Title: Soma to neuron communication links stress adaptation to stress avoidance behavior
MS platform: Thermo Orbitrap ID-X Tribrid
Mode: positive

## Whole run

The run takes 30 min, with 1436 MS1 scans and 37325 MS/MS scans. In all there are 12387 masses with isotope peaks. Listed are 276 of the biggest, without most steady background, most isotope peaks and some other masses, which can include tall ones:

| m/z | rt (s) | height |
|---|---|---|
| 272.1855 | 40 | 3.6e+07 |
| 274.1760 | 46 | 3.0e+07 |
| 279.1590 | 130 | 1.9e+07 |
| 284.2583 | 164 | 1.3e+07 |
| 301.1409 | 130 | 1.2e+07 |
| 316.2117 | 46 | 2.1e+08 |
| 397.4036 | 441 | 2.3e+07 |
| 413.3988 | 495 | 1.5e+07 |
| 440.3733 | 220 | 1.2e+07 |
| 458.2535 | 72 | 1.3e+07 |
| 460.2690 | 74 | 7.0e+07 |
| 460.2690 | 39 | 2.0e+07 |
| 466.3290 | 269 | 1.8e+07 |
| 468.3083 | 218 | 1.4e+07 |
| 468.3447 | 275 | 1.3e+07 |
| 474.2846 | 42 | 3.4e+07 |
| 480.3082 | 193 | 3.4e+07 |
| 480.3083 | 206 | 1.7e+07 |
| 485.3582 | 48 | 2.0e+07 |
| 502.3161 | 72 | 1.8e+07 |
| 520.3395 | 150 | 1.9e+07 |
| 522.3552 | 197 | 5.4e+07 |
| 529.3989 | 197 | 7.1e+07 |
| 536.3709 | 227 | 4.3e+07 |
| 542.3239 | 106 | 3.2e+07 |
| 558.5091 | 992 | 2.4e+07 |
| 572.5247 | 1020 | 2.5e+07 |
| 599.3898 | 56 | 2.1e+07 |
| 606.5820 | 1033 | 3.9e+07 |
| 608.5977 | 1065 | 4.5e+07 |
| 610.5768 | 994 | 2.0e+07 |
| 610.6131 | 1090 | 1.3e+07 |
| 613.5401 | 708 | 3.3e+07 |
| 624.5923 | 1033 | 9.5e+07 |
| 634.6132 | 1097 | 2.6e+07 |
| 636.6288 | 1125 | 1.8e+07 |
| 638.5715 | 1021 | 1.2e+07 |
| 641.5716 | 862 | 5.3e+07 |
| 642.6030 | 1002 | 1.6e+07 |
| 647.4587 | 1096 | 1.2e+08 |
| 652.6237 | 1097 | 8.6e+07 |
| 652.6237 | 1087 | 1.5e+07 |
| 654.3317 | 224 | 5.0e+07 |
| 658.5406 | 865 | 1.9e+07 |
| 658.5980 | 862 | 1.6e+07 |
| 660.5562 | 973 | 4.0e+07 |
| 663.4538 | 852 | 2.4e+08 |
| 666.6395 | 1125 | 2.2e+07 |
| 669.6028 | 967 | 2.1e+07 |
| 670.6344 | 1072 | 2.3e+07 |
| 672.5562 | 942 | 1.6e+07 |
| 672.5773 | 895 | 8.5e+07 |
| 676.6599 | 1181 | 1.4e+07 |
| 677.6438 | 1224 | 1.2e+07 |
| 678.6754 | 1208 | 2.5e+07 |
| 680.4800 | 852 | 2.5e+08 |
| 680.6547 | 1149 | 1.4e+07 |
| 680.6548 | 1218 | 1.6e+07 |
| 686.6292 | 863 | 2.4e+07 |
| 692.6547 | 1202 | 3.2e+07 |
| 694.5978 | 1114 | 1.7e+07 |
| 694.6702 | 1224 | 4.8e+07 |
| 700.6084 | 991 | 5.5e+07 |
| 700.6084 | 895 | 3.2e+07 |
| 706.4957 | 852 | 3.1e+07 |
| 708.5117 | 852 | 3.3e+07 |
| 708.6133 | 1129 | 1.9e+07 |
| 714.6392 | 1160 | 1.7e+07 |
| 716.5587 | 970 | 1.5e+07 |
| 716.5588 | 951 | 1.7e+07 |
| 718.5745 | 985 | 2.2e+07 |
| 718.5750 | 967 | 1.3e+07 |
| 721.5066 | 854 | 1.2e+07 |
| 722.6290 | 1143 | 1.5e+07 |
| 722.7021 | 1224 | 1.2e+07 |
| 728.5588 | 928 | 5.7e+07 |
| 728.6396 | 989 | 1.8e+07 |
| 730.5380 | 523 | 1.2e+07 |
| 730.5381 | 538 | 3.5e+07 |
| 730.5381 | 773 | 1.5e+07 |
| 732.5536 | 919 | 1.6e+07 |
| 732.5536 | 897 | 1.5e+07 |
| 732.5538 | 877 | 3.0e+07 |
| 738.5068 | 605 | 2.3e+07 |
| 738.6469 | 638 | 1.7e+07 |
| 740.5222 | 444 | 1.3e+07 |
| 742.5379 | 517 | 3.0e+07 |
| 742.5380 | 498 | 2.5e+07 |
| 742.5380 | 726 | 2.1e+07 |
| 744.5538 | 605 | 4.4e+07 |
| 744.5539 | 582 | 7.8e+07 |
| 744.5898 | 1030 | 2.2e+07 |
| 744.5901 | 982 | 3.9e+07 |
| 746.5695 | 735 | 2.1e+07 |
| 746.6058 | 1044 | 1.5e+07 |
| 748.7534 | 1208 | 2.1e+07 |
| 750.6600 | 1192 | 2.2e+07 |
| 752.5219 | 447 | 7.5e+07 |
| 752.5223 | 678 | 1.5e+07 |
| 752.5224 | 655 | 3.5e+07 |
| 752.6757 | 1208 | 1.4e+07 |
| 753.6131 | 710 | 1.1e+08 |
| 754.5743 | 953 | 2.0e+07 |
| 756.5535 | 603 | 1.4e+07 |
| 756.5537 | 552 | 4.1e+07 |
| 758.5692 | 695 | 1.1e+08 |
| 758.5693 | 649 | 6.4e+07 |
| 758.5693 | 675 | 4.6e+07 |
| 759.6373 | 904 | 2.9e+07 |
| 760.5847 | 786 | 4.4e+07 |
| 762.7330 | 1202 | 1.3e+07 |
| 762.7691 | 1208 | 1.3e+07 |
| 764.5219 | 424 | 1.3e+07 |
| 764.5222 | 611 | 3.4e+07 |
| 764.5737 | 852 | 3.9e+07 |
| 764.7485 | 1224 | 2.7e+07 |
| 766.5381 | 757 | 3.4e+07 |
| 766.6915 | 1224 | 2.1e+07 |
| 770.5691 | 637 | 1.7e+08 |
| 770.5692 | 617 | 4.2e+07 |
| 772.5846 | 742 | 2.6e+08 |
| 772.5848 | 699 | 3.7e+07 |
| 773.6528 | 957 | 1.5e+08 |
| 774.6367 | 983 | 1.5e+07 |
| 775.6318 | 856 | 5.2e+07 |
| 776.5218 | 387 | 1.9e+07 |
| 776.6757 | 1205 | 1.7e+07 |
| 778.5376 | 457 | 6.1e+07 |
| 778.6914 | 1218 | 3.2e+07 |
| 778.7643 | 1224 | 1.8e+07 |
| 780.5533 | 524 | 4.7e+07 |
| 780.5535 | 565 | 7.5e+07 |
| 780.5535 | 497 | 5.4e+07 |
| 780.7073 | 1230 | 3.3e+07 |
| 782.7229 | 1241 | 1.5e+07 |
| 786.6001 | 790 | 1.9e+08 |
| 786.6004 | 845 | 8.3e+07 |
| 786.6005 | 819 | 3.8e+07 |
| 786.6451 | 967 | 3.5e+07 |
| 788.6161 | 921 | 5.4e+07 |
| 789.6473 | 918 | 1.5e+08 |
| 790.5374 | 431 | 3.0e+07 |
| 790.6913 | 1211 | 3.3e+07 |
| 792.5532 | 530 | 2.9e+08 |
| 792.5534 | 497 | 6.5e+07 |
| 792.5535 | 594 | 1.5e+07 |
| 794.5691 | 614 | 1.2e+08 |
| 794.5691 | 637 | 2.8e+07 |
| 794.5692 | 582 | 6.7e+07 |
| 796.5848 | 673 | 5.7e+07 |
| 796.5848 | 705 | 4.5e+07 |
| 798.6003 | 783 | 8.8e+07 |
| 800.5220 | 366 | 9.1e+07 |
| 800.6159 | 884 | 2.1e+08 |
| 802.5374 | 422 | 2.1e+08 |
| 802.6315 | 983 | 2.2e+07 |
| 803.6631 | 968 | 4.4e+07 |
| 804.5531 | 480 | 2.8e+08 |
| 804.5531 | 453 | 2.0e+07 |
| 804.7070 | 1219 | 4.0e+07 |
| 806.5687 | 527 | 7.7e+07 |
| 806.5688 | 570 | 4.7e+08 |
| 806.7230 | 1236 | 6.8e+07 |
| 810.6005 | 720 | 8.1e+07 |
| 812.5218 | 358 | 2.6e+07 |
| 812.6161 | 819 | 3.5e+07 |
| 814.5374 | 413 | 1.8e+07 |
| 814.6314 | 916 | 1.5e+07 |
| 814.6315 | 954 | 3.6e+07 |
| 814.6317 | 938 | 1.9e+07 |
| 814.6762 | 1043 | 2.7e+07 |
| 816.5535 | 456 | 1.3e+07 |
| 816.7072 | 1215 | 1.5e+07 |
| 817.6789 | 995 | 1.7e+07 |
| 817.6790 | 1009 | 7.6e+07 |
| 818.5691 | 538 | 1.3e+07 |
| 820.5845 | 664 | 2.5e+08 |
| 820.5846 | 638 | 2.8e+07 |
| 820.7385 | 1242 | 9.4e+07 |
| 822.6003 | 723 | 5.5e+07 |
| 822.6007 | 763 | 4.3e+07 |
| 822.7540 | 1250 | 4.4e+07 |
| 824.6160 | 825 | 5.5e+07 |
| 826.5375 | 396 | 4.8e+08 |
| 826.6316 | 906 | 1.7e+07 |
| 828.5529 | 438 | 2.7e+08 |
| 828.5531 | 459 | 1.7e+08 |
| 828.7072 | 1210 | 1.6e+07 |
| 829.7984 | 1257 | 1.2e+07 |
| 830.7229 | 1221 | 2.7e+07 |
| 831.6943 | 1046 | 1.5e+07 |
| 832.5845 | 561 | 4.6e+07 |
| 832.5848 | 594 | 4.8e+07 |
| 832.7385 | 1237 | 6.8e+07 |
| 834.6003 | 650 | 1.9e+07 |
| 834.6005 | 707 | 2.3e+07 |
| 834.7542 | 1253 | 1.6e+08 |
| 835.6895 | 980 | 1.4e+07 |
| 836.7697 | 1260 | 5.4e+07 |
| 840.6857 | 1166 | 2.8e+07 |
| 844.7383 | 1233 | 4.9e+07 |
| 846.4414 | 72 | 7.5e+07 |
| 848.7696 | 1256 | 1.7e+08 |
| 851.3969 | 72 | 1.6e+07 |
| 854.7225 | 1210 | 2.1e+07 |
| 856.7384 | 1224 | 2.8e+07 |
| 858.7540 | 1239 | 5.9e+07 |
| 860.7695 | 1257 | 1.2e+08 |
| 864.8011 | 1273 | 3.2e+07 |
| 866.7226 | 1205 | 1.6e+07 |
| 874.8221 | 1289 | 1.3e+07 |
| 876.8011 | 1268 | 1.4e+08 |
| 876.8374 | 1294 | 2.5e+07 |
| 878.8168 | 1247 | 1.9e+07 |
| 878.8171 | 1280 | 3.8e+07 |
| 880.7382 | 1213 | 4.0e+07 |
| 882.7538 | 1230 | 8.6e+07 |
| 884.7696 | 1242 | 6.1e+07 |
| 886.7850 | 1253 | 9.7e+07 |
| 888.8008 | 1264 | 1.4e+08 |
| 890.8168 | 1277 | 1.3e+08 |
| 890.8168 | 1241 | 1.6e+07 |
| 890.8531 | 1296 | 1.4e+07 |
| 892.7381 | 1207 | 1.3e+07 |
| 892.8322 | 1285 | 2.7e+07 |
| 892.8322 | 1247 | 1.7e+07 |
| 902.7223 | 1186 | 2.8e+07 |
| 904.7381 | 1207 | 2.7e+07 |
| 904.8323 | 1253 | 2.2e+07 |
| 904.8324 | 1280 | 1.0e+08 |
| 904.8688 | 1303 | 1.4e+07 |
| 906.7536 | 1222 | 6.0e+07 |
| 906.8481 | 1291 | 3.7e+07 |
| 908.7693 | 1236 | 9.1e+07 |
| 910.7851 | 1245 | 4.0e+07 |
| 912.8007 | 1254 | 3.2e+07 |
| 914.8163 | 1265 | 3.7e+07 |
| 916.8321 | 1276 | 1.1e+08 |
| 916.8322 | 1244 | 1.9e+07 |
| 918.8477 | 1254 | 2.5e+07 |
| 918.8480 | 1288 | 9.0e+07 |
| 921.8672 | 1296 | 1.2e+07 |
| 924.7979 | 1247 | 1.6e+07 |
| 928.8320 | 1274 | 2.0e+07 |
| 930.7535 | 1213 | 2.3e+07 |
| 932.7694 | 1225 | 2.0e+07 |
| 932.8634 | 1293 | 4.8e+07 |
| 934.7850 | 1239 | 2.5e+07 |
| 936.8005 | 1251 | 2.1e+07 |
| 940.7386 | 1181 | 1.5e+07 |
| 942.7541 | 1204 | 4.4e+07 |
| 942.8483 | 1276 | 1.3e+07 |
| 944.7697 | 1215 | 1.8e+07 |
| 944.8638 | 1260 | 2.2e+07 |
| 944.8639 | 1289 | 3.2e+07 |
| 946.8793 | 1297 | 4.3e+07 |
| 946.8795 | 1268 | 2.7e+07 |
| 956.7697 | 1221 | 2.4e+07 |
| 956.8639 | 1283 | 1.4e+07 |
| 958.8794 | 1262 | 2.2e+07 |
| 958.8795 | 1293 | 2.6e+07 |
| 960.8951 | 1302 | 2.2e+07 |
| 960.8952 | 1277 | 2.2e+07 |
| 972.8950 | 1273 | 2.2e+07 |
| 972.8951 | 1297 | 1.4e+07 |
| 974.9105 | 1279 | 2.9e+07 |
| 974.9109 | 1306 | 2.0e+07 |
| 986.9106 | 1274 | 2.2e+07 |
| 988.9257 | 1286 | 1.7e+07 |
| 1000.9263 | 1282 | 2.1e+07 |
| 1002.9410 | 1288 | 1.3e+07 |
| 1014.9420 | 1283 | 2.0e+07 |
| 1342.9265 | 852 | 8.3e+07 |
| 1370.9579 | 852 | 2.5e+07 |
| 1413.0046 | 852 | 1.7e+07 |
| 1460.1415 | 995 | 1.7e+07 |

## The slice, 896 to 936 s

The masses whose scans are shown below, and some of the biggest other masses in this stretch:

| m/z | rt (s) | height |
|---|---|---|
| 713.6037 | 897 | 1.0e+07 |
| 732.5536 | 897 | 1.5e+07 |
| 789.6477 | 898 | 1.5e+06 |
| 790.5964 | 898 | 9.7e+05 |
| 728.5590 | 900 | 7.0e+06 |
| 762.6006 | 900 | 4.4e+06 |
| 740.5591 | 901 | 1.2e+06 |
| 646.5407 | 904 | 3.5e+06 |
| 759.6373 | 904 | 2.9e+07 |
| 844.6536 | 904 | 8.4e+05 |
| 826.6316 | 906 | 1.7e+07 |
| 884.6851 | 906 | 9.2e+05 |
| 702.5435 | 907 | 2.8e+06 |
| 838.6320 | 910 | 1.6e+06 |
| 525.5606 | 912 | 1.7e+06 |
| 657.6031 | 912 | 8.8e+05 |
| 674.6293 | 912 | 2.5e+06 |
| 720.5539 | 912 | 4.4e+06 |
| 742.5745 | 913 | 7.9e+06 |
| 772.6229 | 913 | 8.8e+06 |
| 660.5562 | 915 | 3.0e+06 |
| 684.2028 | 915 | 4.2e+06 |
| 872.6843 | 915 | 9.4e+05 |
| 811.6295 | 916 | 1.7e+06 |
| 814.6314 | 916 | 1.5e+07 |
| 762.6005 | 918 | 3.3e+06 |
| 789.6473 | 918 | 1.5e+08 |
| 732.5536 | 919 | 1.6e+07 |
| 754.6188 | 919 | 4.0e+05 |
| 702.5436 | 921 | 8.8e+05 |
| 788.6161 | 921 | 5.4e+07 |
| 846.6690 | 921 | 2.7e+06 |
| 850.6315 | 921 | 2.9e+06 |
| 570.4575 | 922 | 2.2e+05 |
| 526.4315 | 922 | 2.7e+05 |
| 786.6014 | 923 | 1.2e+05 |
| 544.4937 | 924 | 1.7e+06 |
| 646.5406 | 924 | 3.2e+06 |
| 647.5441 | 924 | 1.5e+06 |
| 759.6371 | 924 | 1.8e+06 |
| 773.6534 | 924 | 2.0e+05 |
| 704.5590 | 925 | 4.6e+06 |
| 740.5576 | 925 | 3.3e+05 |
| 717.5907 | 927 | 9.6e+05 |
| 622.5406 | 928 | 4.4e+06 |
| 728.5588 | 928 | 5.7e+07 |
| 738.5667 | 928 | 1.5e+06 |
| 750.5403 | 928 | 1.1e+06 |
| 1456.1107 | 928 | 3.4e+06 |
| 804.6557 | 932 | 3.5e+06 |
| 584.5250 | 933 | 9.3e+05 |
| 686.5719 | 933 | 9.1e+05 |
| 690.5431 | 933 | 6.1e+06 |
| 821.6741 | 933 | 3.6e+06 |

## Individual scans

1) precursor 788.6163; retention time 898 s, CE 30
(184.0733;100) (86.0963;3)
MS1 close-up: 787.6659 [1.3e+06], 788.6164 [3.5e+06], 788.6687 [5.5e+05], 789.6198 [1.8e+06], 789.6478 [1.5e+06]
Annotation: Ion C44H87NO8P+, likely [M+H]+ of C44H86NO8P; structure open. (p = 0.99).
Assigned peaks: m/z 184.0733 C5H15NO4P+

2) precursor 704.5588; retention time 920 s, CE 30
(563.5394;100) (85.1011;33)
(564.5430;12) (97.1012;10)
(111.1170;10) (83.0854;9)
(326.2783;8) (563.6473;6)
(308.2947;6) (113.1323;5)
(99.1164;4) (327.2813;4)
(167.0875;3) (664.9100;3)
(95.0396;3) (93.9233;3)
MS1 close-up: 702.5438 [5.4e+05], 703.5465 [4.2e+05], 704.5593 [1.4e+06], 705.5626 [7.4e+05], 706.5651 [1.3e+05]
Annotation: Ion formula C39H79NO7P+; adduct and structure open. (p = 0.97).
Assigned peaks: m/z 563.5394 C37H71O3+ (C2H8NO4P lost) | m/z 308.2947 C20H38NO+ | m/z 113.1323 C8H17+ | m/z 111.1170 C8H15+ | m/z 97.1012 C7H13+ | m/z 85.1011 C6H13+ | m/z 83.0854 C6H11+

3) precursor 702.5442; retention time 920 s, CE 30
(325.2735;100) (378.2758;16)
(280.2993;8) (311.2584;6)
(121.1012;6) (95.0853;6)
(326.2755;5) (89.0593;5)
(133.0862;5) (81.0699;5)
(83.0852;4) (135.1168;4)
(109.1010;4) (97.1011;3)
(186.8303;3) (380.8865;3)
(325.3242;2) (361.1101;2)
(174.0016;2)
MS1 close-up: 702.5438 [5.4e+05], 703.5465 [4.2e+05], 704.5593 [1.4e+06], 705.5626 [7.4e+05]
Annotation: Ion formula C39H77NO7P+; adduct and structure open. (p = 0.97).
Assigned peaks: m/z 378.2758 C19H41NO4P+ | m/z 325.2735 C20H37O3+ | m/z 311.2584 C19H35O3+ | m/z 280.2993 C19H38N+ | m/z 121.1012 C9H13+ | m/z 95.0853 C7H11+ | m/z 83.0852 C6H11+ | m/z 81.0699 C6H9+

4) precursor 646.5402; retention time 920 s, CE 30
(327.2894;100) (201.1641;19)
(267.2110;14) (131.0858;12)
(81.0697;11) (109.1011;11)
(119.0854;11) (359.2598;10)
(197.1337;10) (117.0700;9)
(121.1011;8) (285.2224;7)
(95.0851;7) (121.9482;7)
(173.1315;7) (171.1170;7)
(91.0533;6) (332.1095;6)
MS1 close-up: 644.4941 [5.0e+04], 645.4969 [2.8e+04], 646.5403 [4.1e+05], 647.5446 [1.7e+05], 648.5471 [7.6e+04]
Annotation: Ion C40H72NO5+, likely [M+NH4]+ of C40H68O5; structure open. (p = 0.97).
Assigned peaks: m/z 327.2894 C20H39O3+ | m/z 267.2110 C20H27+ | m/z 201.1641 C15H21+ | m/z 173.1315 C13H17+ | m/z 171.1170 C13H15+ | m/z 131.0858 C10H11+ | m/z 121.1011 C9H13+ | m/z 119.0854 C9H11+ | m/z 117.0700 C9H9+ | m/z 109.1011 C8H13+ | m/z 95.0851 C7H11+ | m/z 91.0533 C7H7+ | m/z 81.0697 C6H9+

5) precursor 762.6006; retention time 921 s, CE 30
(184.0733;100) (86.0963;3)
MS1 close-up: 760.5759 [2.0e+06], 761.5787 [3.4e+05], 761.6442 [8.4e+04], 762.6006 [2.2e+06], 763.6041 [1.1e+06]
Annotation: Ion C42H85NO8P+, likely [M+H]+ of C42H84NO8P; structure open. (p = 1.00).
Assigned peaks: m/z 184.0733 C5H15NO4P+

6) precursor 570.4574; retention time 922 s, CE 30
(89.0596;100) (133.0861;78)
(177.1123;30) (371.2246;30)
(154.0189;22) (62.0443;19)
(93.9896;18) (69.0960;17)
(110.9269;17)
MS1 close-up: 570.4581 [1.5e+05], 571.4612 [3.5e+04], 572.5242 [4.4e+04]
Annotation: Ion C29H64NO9+, likely [M+NH4]+ of C29H60O9; structure open. (p = 0.92).
Possible structures for C29H60O9 [M+NH4]+ (probability): CCCCCCCCCCCC(C)OCCOCCOCCOCCOCCOCCOCCOCCO 0.26 | CCCCCCCCCCCCCOCCOCCOCCOCCOCCOCCOCCOCCO 0.14 | CCCCCCCCCCC(CC)OCCOCCOCCOCCOCCOCCOCCOCCO (in silico) 0.04 | CCCCCCC(CCCCCC)OCCOCCOCCOCCOCCOCCOCCOCCO (in silico) 0.03 | other 0.53
Assigned peaks: m/z 177.1123 C8H17O4+ | m/z 133.0861 C6H13O3+ | m/z 89.0596 C4H9O2+

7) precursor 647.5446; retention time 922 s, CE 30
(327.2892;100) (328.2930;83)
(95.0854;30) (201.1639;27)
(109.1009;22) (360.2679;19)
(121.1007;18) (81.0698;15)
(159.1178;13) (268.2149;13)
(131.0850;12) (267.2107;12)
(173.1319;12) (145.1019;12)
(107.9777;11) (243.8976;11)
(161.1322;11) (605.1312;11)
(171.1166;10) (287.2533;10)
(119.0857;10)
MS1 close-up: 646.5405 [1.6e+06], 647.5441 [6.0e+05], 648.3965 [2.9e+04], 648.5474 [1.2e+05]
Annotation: Best ion formula, uncertain: C40H72NO5+.

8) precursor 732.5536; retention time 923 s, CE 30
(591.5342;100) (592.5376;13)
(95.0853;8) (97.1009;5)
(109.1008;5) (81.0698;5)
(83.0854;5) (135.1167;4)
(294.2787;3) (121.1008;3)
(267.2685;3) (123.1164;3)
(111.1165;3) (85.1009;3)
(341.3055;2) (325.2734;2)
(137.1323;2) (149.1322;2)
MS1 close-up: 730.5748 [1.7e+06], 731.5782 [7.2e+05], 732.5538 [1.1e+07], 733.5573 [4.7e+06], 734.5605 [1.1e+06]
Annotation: Level 3: PE 35:1 | C40H78NO8P | [M+H]+.
Assigned peaks: m/z 591.5342 C38H71O4+ (C2H8NO4P lost) | m/z 109.1008 C8H13+ | m/z 97.1009 C7H13+ | m/z 95.0853 C7H11+ | m/z 83.0854 C6H11+ | m/z 81.0698 C6H9+

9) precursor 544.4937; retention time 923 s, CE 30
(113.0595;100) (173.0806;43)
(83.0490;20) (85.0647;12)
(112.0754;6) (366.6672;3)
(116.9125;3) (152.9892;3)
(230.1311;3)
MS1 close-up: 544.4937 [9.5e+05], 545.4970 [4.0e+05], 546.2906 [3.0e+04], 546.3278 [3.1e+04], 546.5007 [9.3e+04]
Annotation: Ion formula C32H66NO5+; adduct and structure open. (p = 0.93).
Assigned peaks: m/z 173.0806 C8H13O4+ | m/z 113.0595 C6H9O2+ | m/z 85.0647 C5H9O+ | m/z 83.0490 C5H7O+

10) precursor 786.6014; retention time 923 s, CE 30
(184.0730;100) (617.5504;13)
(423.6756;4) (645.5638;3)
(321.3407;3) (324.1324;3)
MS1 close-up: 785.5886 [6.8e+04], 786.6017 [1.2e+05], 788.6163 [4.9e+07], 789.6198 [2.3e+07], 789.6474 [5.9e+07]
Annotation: Fragments are those of a phosphatidylcholine. Mass fits PC 36:2, C44H84NO8P, as [M+H]+.
Assigned peaks: m/z 617.5504 C40H73O4+ (C4H12NO4P lost) | m/z 184.0730 C5H15NO4P+

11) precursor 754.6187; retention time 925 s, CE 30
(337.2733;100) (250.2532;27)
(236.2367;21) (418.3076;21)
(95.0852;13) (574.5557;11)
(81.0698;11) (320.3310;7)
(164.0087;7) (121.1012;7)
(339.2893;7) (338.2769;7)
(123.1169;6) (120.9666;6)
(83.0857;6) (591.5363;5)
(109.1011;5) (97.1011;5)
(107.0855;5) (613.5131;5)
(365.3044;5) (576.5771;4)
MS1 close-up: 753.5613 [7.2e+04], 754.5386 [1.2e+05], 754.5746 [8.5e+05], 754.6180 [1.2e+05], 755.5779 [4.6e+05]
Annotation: Ion C44H84NO8+, likely [M+H]+ of C44H83NO8; structure open. (p = 0.98).
Assigned peaks: m/z 574.5557 C38H72NO2+ (C6H12O6 lost) | m/z 365.3044 C23H41O3+ | m/z 339.2893 C21H39O3+ | m/z 337.2733 C21H37O3+ | m/z 320.3310 C22H42N+ | m/z 250.2532 C17H32N+ | m/z 236.2367 C16H30N+ | m/z 123.1169 C9H15+ | m/z 121.1012 C9H13+ | m/z 109.1011 C8H13+ | m/z 107.0855 C8H11+ | m/z 97.1011 C7H13+ | m/z 95.0852 C7H11+ | m/z 83.0857 C6H11+ | m/z 81.0698 C6H9+

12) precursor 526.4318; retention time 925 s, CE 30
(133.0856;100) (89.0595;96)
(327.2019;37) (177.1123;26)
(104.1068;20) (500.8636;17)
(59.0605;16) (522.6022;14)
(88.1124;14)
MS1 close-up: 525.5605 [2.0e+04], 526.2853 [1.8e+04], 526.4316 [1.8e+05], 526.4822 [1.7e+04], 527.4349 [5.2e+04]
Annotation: Ion formula C27H60NO8+; adduct and structure open. (p = 0.99)

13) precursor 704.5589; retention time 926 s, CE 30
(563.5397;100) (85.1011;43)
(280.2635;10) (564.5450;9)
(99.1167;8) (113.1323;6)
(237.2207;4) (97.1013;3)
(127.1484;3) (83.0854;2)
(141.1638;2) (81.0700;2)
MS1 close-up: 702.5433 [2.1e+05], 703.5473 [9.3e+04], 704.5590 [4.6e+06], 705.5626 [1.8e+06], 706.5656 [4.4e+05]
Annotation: Ion C39H79NO7P+, likely [M+H]+ of C39H78NO7P; structure open. (p = 0.96). Class: Glycerophospholipids.
Assigned peaks: m/z 563.5397 C37H71O3+ (C2H8NO4P lost) | m/z 280.2635 C18H34NO+ | m/z 237.2207 C16H29O+ | m/z 113.1323 C8H17+ | m/z 99.1167 C7H15+ | m/z 85.1011 C6H13+

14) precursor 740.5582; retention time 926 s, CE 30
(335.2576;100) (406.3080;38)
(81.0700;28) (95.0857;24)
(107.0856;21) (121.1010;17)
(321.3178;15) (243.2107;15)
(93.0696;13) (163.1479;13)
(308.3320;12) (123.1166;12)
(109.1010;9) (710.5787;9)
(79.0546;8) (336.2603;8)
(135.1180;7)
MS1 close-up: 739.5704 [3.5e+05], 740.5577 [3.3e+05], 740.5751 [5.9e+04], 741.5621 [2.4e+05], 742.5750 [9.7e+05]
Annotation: Ion formula C42H79NO7P+; adduct and structure open. (p = 0.99). Class: Glycerophospholipids.
Assigned peaks: m/z 406.3080 C21H45NO4P+ | m/z 335.2576 C21H35O3+ | m/z 243.2107 C18H27+ | m/z 163.1479 C12H19+ | m/z 123.1166 C9H15+ | m/z 121.1010 C9H13+ | m/z 109.1010 C8H13+ | m/z 107.0856 C8H11+ | m/z 95.0857 C7H11+ | m/z 93.0696 C7H9+ | m/z 81.0700 C6H9+ | m/z 79.0546 C6H7+

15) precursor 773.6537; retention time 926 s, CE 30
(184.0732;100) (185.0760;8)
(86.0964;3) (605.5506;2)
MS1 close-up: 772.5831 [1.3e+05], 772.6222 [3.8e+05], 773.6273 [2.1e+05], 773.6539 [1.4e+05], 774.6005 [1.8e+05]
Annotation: [M+H]+ of SM 39:1;O2, C44H89N2O6P. (p = 0.97).
Assigned peaks: m/z 184.0732 C5H15NO4P+

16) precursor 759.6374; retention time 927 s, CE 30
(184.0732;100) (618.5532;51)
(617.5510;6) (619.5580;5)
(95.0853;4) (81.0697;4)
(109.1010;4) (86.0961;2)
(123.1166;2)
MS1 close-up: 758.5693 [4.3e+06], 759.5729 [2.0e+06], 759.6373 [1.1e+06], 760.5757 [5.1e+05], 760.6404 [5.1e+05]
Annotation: [M+H]+ of SM 38:1;O2, C43H87N2O6P. (p = 0.93).
Assigned peaks: m/z 184.0732 C5H15NO4P+ | m/z 95.0853 C7H11+

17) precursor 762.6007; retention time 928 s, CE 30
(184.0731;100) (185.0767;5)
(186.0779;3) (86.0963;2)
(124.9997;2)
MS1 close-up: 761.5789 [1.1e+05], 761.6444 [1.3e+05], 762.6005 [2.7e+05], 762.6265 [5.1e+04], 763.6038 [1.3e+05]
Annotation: [M+H]+ of PC 34:0, C42H84NO8P (rule-based lipid annotation). Only the total of carbons and double bonds is known.
Assigned peaks: m/z 184.0731 C5H15NO4P+

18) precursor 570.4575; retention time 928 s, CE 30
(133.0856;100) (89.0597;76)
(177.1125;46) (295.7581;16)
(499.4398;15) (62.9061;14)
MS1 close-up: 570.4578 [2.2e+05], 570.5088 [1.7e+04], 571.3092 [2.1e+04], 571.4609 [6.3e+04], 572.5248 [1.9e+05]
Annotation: Ion C29H64NO9+, likely [M+NH4]+ of C29H60O9; structure open. (p = 0.92).
Possible structures for C29H60O9 [M+NH4]+ (probability): CCCCCCCCCCCC(C)OCCOCCOCCOCCOCCOCCOCCOCCO 0.26 | CCCCCCCCCCCCCOCCOCCOCCOCCOCCOCCOCCOCCO 0.14 | CCCCCCCCCCC(CC)OCCOCCOCCOCCOCCOCCOCCOCCO (in silico) 0.04 | CCCCCCC(CCCCCC)OCCOCCOCCOCCOCCOCCOCCOCCO (in silico) 0.03 | other 0.53
Assigned peaks: m/z 177.1125 C8H17O4+ | m/z 133.0856 C6H13O3+ | m/z 89.0597 C4H9O2+

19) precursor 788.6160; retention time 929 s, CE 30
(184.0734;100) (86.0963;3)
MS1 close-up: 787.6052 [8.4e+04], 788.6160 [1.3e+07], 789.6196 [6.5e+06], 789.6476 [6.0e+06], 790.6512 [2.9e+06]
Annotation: Ion C44H87NO8P+, likely [M+H]+ of C44H86NO8P; structure open. (p = 0.99). Class: Glycerophospholipids.
Assigned peaks: m/z 184.0734 C5H15NO4P+

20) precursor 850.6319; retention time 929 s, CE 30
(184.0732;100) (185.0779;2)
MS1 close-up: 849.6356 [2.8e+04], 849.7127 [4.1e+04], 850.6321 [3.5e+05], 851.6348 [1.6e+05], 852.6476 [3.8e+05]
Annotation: Ion formula C49H89NO8P+; adduct and structure open. (p = 0.93).
Assigned peaks: m/z 184.0732 C5H15NO4P+

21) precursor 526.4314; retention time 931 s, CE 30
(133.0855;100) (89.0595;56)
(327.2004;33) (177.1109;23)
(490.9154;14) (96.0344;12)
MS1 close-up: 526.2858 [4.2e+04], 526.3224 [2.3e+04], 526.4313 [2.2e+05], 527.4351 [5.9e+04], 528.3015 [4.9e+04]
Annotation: Ion C27H60NO8+, likely [M+NH4]+ of C27H56O8; structure open. (p = 0.97). Class: Organooxygen compounds.
Possible structures for C27H56O8 [M+NH4]+ (probability): CCCCCCCCCCCCCOCCOCCOCCOCCOCCOCCOCCO 0.19 | CCCCCCCCCCCC(C)OCCOCCOCCOCCOCCOCCOCCO (in silico) 0.10 | other 0.71
Assigned peaks: m/z 327.2004 C14H31O8+ (C13H29N lost)

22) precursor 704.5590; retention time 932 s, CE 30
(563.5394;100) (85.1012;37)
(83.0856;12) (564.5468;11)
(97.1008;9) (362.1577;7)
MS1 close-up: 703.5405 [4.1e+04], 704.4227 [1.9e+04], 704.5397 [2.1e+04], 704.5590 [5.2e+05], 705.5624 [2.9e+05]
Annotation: Ion formula C39H79NO7P+; adduct and structure open. (p = 0.97). Class: Glycerophospholipids.
Assigned peaks: m/z 563.5394 C37H71O3+ (C2H8NO4P lost) | m/z 97.1008 C7H13+ | m/z 85.1012 C6H13+ | m/z 83.0856 C6H11+

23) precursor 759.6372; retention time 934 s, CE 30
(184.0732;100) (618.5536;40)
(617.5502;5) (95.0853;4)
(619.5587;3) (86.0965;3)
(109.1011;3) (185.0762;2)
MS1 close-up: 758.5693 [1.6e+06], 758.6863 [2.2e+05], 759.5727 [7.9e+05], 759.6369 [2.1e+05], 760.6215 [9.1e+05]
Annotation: [M+H]+ of SM 38:1;O2, C43H87N2O6P. (p = 0.95).
Assigned peaks: m/z 184.0732 C5H15NO4P+ | m/z 95.0853 C7H11+

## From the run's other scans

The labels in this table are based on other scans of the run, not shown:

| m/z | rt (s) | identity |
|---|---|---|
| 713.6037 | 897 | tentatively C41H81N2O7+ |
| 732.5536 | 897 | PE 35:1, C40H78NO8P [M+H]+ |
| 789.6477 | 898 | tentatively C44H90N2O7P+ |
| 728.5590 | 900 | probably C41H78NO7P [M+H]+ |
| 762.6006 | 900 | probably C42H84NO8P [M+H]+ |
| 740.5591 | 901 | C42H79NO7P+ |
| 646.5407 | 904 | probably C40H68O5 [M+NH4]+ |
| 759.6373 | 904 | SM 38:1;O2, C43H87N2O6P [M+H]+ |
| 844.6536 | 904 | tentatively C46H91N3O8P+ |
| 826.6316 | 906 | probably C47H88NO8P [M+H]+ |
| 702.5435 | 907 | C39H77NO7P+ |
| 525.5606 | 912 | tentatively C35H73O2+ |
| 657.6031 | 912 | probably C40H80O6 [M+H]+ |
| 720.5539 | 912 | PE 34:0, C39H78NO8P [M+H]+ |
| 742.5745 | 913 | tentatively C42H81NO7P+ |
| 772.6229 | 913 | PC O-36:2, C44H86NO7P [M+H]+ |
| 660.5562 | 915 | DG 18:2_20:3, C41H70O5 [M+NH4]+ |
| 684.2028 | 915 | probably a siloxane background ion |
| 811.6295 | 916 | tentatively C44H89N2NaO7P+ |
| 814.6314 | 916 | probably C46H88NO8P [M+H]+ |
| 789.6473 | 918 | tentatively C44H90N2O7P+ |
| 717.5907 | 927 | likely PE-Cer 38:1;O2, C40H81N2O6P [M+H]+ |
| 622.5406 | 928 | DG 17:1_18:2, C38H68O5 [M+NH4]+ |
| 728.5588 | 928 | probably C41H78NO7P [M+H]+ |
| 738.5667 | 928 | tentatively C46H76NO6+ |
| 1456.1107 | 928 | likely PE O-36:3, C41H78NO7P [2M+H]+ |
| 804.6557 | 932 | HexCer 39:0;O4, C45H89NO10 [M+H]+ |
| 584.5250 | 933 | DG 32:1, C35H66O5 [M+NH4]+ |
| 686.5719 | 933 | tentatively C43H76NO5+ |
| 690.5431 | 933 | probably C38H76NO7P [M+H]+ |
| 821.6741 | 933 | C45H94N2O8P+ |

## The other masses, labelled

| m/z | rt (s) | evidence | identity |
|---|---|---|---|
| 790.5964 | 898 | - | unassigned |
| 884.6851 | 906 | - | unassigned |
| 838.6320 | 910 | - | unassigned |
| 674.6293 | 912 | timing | probably [M+NH4]+ of the molecule that gives 657.6031 (C40H80O6) |
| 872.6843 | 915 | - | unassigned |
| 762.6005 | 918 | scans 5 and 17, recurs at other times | PC 34:0, C42H84NO8P [M+H]+ (perhaps background, or a peak's tail) |
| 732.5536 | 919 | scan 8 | PE 35:1, C40H78NO8P [M+H]+ |
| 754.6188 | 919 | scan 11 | probably C44H83NO8 [M+H]+ |
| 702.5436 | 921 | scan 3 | C39H77NO7P+ |
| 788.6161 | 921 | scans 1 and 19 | probably C44H86NO8P [M+H]+ |
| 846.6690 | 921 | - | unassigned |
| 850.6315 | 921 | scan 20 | C49H89NO8P+ |
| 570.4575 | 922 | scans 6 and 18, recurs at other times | probably C29H60O9 [M+NH4]+ (perhaps background, or a peak's tail) |
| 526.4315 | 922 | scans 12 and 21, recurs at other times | probably C27H56O8 [M+NH4]+ (perhaps background, or a peak's tail) |
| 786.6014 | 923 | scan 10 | PC 36:2, C44H84NO8P [M+H]+ |
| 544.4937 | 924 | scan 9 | C32H66NO5+ |
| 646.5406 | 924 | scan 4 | probably C40H68O5 [M+NH4]+ |
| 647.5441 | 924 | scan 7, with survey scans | probably an isotope peak of 646.5406 |
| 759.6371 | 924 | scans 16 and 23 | SM 38:1;O2, C43H87N2O6P [M+H]+ |
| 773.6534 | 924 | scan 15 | SM 39:1;O2, C44H89N2O6P [M+H]+ |
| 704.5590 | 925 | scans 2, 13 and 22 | probably C39H78NO7P [M+H]+ |
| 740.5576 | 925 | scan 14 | C42H79NO7P+ |
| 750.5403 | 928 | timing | probably [M+Na]+ of the molecule that gives 728.5588 (C41H78NO7P) |

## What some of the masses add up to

- At 912 s, 2 masses probably come from one molecule, C40H80O6: 657.6031 [M+H]+ and 674.6293 [M+NH4]+.
- At 928 s, 2 masses probably come from one molecule, C41H78NO7P: 728.5588 [M+H]+ and 750.5403 [M+Na]+.